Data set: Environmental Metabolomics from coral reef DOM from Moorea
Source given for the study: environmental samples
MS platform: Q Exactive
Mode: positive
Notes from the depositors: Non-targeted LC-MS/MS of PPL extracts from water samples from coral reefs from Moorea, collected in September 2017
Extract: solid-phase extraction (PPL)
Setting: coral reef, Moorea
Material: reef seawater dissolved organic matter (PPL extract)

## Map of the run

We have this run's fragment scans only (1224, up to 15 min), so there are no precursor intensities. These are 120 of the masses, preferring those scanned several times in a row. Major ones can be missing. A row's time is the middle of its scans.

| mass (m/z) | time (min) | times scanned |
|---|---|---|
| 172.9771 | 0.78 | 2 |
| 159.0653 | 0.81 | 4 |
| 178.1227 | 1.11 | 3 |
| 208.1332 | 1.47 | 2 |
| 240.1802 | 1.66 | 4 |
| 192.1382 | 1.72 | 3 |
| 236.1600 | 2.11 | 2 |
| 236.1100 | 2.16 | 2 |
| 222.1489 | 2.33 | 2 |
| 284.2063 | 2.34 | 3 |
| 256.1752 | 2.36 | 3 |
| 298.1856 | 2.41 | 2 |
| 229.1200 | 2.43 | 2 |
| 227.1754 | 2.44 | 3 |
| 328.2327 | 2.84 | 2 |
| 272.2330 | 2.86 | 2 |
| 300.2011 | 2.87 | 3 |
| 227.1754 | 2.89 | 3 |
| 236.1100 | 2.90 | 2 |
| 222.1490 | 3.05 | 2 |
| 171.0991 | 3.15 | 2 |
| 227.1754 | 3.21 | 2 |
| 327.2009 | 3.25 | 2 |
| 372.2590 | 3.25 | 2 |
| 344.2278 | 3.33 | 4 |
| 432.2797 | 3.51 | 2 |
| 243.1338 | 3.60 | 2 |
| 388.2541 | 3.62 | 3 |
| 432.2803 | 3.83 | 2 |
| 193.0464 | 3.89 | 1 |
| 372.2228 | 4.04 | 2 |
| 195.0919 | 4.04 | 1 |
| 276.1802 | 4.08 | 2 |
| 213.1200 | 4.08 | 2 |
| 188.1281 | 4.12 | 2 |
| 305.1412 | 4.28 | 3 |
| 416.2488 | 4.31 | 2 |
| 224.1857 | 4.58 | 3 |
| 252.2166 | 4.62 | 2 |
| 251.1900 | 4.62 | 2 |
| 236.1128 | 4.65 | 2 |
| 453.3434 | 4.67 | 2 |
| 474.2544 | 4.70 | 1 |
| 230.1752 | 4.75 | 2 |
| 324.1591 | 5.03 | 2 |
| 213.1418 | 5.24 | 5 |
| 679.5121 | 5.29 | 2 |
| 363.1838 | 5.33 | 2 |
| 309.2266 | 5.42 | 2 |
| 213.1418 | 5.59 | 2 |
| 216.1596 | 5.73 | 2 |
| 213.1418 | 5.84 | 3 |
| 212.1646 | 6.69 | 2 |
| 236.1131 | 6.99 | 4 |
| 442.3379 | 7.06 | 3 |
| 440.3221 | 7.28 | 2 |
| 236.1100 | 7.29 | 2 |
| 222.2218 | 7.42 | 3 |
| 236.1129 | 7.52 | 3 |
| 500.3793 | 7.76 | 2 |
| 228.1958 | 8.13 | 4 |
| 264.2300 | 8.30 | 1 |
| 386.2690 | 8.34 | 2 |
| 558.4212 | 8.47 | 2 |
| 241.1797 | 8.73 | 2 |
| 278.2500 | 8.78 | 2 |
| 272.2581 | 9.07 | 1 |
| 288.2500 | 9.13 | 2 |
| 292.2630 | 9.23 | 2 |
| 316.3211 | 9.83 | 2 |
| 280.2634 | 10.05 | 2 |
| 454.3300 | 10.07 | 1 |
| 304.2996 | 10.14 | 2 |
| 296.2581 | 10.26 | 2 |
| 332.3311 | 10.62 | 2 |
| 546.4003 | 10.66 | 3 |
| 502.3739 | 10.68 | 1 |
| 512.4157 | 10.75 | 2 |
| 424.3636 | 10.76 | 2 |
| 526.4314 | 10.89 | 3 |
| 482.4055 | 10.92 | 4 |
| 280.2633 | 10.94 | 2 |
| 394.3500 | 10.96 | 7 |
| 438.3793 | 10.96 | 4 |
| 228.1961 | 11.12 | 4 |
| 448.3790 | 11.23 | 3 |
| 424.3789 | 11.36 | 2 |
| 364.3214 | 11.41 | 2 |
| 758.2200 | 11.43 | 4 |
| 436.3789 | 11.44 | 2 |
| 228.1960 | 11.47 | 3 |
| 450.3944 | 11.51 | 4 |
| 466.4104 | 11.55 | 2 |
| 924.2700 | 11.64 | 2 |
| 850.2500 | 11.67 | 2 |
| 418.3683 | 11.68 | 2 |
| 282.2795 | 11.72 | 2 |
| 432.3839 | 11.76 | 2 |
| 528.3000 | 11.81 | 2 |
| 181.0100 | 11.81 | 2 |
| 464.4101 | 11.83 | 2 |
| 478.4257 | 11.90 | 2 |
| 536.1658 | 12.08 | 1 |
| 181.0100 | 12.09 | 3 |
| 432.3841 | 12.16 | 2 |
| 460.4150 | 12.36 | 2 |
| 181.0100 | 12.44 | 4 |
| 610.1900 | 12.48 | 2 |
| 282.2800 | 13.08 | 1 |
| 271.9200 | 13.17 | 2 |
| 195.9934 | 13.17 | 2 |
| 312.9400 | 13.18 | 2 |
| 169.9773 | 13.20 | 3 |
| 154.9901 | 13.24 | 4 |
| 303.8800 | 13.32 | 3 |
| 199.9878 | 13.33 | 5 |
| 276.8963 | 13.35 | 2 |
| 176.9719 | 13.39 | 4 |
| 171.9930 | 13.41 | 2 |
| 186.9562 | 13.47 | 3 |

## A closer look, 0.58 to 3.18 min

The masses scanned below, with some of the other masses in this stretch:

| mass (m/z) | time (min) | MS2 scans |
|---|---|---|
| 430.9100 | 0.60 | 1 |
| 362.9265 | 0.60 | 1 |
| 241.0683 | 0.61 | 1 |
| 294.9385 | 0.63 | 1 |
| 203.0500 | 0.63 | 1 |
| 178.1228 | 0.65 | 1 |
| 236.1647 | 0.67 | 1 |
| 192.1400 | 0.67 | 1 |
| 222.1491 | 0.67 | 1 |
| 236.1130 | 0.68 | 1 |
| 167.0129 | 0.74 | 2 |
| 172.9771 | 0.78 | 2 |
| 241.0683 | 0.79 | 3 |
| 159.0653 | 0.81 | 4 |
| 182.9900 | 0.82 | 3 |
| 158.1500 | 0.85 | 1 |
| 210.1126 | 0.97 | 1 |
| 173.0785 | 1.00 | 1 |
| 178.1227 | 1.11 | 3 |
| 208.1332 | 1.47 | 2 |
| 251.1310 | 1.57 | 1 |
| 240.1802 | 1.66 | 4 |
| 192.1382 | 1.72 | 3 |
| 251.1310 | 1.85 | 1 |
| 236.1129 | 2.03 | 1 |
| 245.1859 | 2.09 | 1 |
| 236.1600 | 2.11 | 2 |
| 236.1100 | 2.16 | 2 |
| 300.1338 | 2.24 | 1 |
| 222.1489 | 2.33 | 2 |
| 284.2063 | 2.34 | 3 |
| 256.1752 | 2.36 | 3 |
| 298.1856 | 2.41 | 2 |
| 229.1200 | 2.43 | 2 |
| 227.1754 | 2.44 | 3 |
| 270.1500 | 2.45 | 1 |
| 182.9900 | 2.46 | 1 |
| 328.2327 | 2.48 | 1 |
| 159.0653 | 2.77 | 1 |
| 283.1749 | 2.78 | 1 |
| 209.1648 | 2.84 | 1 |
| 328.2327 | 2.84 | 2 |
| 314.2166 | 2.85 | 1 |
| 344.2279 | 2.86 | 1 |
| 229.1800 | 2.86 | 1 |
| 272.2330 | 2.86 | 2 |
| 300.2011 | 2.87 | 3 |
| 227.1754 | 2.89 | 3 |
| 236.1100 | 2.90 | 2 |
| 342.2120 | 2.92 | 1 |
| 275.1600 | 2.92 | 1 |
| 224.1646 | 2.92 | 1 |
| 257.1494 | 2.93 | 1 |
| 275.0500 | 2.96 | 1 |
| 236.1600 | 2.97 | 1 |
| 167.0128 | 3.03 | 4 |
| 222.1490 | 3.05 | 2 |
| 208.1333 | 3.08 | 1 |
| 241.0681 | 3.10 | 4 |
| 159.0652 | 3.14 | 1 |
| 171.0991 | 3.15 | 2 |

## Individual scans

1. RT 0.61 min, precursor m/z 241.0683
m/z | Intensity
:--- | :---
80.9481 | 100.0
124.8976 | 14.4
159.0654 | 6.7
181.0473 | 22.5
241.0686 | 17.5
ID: Ion formula C9H14NaO6+; adduct and structure open. Much of the strong signal is not assigned to this ion.

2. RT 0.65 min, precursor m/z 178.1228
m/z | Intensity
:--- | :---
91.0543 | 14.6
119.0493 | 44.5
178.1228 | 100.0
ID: Ion formula C11H16NO+; adduct and structure open.
Chance of each structure for C11H16NO [M]+: trimethyl(phenacyl)azanium, C[N+](C)(C)CC(=O)c1ccccc1: 15% | (2-formylphenyl)methyl-trimethylazanium, C[N+](C)(C)Cc1ccccc1C=O: 5% | none of these: 80%
Annotated peaks: 91.0543: C7H7+ (loss of C4H9NO) | 119.0493: C8H7O+ (loss of C3H9N) | 178.1228: precursor

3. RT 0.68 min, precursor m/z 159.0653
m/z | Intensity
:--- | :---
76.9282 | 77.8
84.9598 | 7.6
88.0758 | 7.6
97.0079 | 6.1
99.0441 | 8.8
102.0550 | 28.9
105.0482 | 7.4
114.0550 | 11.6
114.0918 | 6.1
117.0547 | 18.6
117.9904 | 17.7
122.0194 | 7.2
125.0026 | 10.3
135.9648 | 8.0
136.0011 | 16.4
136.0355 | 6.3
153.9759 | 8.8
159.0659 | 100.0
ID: Ion formula probably C7H11O4+. May be an in-source fragment. Much of the strong signal is not assigned to this ion.

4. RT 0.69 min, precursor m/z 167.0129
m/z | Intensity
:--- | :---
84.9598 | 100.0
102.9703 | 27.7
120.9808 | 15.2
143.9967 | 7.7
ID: Likely inorganic or metal-containing ion.

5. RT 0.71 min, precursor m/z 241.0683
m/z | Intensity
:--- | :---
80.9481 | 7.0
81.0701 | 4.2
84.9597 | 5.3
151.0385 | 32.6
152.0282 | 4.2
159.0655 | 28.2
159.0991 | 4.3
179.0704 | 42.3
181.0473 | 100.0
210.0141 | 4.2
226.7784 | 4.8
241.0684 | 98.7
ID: Tentatively triacetin, CC(=O)OCC(COC(C)=O)OC(C)=O or a related isomer (C9H14O6, [M+Na]+).
Chance of each structure for C9H14O6 [M+Na]+: triacetin, CC(=O)OCC(COC(C)=O)OC(C)=O: 34% | 1,1-diacetyloxypropan-2-yl acetate, CC(=O)OC(C)C(OC(C)=O)OC(C)=O: 7% | none of these: 59%
Annotated peaks: 81.0701: C6H9+ | 151.0385: C8H7O3+ | 159.0655: C7H11O4+ (loss of C2H3NaO2) | 181.0473: C7H10NaO4+ (loss of C2H4O2) | 241.0684: precursor

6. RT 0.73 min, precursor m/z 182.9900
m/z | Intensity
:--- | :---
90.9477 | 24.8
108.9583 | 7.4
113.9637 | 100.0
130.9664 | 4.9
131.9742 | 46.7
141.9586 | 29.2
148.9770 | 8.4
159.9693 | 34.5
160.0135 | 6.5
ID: Likely inorganic or metal-containing ion.

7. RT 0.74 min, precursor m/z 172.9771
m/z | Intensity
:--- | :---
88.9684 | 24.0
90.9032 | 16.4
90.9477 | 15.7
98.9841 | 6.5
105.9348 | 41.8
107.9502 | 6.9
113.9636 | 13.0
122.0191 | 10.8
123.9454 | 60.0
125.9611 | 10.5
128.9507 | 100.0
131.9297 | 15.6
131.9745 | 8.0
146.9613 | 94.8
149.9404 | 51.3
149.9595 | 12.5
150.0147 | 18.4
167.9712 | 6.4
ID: Likely inorganic or metal-containing ion.

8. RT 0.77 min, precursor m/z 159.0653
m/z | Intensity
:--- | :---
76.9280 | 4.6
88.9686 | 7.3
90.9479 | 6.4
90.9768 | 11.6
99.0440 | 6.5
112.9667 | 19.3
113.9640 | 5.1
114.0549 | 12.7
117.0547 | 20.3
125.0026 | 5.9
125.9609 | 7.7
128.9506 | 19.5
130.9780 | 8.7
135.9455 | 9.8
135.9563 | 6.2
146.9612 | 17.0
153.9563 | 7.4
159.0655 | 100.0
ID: Ion formula C7H11O4+; adduct and structure open. May be an in-source fragment.

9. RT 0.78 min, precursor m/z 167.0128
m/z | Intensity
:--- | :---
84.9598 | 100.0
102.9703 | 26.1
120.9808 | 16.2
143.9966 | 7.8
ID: Likely inorganic or metal-containing ion.

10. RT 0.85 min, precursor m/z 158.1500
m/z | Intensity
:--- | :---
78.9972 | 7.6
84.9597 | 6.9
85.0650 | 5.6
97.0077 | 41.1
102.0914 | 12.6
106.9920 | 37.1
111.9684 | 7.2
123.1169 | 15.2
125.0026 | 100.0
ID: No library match. No confident formula.

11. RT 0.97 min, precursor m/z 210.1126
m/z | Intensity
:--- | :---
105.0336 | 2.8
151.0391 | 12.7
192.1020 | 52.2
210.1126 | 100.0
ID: Ion formula C11H16NO3+; adduct and structure open.
Annotated peaks: 105.0336: C7H5O+ | 151.0391: C8H7O3+ (loss of C3H9N) | 192.1020: C11H14NO2+ (loss of H2O) | 210.1126: precursor

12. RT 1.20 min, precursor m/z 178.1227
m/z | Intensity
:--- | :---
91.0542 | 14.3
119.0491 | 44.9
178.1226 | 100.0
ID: Ion formula C11H16NO+; adduct and structure open.
Chance of each structure for C11H16NO [M]+: trimethyl(phenacyl)azanium, C[N+](C)(C)CC(=O)c1ccccc1: 51% | none of these: 49%
Annotated peaks: 91.0542: C7H7+ (loss of C4H9NO) | 119.0491: C8H7O+ (loss of C3H9N) | 178.1226: precursor

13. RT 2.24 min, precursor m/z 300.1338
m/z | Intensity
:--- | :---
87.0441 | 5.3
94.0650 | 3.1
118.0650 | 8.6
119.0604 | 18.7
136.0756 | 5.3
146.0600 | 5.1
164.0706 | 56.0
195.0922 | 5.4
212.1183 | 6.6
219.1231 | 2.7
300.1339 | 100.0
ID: Ion formula probably C16H18N3O3+.
Annotated peaks: 87.0441: C4H7O2+ | 94.0650: C6H8N+ | 118.0650: C8H8N+ | 119.0604: C7H7N2+ | 136.0756: C8H10NO+ | 146.0600: C9H8NO+ | 164.0706: C9H10NO2+ | 195.0922: C13H11N2+ | 212.1183: C13H14N3+ (loss of C3H4O3) | 300.1339: precursor

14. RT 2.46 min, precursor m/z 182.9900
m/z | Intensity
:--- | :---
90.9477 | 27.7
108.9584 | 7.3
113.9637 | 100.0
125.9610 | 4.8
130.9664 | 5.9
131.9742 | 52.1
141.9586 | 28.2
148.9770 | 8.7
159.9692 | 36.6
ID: Likely inorganic or metal-containing ion.

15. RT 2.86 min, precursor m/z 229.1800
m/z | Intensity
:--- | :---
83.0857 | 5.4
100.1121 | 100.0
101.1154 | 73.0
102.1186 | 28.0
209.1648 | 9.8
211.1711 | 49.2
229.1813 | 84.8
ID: Ion formula probably C13H25O3+. May be an in-source fragment. Much of the strong signal is not assigned to this ion.

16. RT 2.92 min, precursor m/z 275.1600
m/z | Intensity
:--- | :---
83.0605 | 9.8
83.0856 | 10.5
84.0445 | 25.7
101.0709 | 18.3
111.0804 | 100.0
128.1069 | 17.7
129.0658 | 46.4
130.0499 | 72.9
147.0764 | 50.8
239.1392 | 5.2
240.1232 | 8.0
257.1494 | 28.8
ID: C12H23N2O5+; most likely C12H22N2O5 as [M+H]+. No structure assigned. Class: Carboxylic acids and derivatives.
Annotated peaks: 83.0605: C4H7N2+ | 83.0856: C6H11+ | 84.0445: C4H6NO+ | 101.0709: C4H9N2O+ | 111.0804: C7H11O+ | 128.1069: C7H14NO+ | 129.0658: C5H9N2O2+ | 130.0499: C5H8NO3+ | 147.0764: C5H11N2O3+ | 239.1392: C12H19N2O3+ (loss of 2 H2O) | 240.1232: C12H18NO4+ (loss of H2O + NH3) | 257.1494: C12H21N2O4+ (loss of H2O)

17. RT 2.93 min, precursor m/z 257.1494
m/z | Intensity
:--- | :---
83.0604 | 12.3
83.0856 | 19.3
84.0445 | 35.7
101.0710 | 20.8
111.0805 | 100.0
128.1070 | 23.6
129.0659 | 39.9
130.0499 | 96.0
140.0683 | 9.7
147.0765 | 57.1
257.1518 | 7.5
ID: Elutes with scan 16, and together they fit one molecule, C12H22N2O5, as [M+H]+ there and [M+H-H2O]+ here. The ion is then C12H21N2O4+.
Annotated peaks: 83.0604: C4H7N2+ | 83.0856: C6H11+ | 84.0445: C4H6NO+ | 101.0710: C4H9N2O+ | 111.0805: C7H11O+ | 128.1070: C7H14NO+ | 129.0659: C5H9N2O2+ | 130.0499: C5H8NO3+ | 147.0765: C5H11N2O3+ | 257.1518: precursor

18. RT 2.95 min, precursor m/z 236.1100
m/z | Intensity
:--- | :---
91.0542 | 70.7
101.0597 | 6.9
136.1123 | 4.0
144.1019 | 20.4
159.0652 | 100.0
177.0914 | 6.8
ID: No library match. No confident formula. By mass alone: 91.0542 C7H7+. Often a marker: 91.0542 (benzyl or tropylium); isomers are possible.

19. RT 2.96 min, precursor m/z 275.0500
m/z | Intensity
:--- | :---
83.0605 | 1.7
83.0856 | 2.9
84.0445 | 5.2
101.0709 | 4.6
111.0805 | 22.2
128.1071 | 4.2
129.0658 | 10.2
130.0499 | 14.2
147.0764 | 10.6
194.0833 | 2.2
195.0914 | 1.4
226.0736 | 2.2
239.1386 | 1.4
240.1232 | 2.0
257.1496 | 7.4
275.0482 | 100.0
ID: Ion formula C13H11N2O3S+; adduct and structure open.

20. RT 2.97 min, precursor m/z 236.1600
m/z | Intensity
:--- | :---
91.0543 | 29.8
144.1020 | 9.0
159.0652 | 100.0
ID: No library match. No confident formula. By mass alone: 144.1020 C7H14NO2+.

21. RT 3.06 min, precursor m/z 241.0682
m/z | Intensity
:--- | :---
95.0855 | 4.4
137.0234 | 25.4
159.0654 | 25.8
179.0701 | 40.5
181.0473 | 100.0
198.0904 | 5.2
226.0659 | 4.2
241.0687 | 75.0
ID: triacetin, CC(=O)OCC(COC(C)=O)OC(C)=O or a close isomer (C9H14O6, [M+Na]+). Class: Glycerolipids.
Chance of each structure for C9H14O6 [M+Na]+: triacetin, CC(=O)OCC(COC(C)=O)OC(C)=O: 42% | none of these: 58%
Annotated peaks: 95.0855: C7H11+ | 137.0234: C7H5O3+ | 159.0654: C7H11O4+ (loss of C2H3NaO2) | 181.0473: C7H10NaO4+ (loss of C2H4O2) | 241.0687: precursor

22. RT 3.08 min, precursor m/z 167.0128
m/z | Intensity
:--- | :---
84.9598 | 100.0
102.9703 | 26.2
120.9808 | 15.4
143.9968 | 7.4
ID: Likely inorganic or metal-containing ion.

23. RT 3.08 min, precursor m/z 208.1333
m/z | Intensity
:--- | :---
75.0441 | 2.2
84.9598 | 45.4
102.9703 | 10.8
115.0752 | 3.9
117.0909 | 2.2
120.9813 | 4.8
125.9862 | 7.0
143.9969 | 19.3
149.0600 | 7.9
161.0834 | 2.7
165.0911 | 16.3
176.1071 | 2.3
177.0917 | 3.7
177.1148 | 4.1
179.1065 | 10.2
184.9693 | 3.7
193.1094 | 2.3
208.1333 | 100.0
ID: Ion formula C12H18NO2+; adduct and structure open.

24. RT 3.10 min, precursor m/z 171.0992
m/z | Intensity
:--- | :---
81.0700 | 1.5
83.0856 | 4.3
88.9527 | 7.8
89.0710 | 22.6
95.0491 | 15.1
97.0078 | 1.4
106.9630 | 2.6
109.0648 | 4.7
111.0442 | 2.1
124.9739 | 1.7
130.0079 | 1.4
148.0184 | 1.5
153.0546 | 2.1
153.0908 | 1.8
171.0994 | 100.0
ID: Ion formula C7H16NaO3+; adduct and structure open. Another ion of the same compound would help confirm this.

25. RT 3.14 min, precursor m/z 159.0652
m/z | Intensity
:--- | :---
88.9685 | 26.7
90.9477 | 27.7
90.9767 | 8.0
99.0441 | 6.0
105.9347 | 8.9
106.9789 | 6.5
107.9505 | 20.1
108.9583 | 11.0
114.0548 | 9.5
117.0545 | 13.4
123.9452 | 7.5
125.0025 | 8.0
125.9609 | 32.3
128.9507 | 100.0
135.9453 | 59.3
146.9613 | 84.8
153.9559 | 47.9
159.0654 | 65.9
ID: Likely inorganic or metal-containing ion. May be an in-source fragment.

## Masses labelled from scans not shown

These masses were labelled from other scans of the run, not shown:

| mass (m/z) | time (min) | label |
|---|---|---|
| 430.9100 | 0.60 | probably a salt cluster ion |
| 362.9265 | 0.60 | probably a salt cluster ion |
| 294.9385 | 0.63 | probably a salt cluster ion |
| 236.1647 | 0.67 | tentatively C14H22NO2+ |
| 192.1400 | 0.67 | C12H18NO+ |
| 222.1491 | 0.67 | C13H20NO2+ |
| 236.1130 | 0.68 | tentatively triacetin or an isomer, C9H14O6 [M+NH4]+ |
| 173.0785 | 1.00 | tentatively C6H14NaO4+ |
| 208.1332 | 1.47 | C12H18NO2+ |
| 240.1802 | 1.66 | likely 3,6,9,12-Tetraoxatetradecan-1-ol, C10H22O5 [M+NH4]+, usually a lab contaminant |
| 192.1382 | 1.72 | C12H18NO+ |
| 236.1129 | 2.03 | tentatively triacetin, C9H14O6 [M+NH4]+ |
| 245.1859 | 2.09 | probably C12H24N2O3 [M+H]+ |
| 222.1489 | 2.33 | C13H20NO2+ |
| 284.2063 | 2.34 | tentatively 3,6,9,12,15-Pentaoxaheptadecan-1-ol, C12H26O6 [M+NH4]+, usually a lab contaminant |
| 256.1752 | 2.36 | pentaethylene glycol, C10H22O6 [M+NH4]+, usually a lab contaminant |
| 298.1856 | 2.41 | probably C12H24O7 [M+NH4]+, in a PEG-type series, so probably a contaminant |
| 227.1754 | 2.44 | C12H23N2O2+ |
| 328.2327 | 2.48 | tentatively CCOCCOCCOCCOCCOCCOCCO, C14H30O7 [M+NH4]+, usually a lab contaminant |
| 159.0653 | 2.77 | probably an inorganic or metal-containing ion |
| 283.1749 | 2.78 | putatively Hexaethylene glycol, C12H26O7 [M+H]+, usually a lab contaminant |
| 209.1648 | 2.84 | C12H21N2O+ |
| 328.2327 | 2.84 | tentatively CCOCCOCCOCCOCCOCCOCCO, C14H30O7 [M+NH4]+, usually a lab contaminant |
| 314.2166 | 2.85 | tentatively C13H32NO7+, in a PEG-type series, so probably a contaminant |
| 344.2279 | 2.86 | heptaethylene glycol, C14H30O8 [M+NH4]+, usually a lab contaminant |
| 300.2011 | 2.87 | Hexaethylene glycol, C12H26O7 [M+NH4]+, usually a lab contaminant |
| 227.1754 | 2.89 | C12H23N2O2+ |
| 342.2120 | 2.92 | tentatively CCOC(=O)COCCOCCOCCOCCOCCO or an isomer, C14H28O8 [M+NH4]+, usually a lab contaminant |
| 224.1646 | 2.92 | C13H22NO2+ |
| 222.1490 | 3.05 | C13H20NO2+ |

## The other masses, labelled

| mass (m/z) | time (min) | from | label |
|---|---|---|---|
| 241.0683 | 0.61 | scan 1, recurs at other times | probably C9H14NaO6+ (the spectrum may be mixed) (perhaps background, or a peak's tail) |
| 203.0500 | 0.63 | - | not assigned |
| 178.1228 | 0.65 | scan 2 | C11H16NO+ |
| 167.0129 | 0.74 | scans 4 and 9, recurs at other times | probably an inorganic or metal-containing ion (perhaps background, or a peak's tail) |
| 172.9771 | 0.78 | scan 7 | probably an inorganic or metal-containing ion |
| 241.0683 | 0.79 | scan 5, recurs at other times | tentatively triacetin or an isomer, C9H14O6 [M+Na]+ (perhaps background, or a peak's tail) |
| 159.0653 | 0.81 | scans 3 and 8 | tentatively C7H11O4+ (the spectrum may be mixed) |
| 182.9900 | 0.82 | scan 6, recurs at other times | probably an inorganic or metal-containing ion (perhaps background, or a peak's tail) |
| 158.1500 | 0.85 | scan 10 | not assigned |
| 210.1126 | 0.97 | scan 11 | C11H16NO3+ |
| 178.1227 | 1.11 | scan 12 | C11H16NO+ |
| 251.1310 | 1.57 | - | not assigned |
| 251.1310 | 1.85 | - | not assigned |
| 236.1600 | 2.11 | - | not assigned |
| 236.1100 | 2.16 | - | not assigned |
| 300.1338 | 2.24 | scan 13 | tentatively C16H18N3O3+ |
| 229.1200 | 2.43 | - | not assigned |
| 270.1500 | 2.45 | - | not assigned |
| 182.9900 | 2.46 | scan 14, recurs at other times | probably an inorganic or metal-containing ion (perhaps background, or a peak's tail) |
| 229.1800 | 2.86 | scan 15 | tentatively C13H25O3+ (the spectrum may be mixed) |
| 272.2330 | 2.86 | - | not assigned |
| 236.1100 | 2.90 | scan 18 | not assigned |
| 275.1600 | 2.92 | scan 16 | probably C12H22N2O5 [M+H]+ |
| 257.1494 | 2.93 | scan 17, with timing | probably [M+H-H2O]+ of the molecule that gives 275.1600 (C12H22N2O5) |
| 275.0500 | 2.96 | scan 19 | probably C13H11N2O3S+ |
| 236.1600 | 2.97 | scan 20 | not assigned |
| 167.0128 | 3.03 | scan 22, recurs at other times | probably an inorganic or metal-containing ion (perhaps background, or a peak's tail) |
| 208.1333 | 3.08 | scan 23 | probably C12H18NO2+ |
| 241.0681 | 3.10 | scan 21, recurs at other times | triacetin or an isomer, C9H14O6 [M+Na]+ (perhaps background, or a peak's tail) |
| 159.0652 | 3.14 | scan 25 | probably an inorganic or metal-containing ion |
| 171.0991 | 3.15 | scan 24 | probably C7H16NaO3+ |

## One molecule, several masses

- At 2.92 min, 2 masses probably come from one molecule, C12H22N2O5: 275.1600 [M+H]+ and 257.1494 [M+H-H2O]+.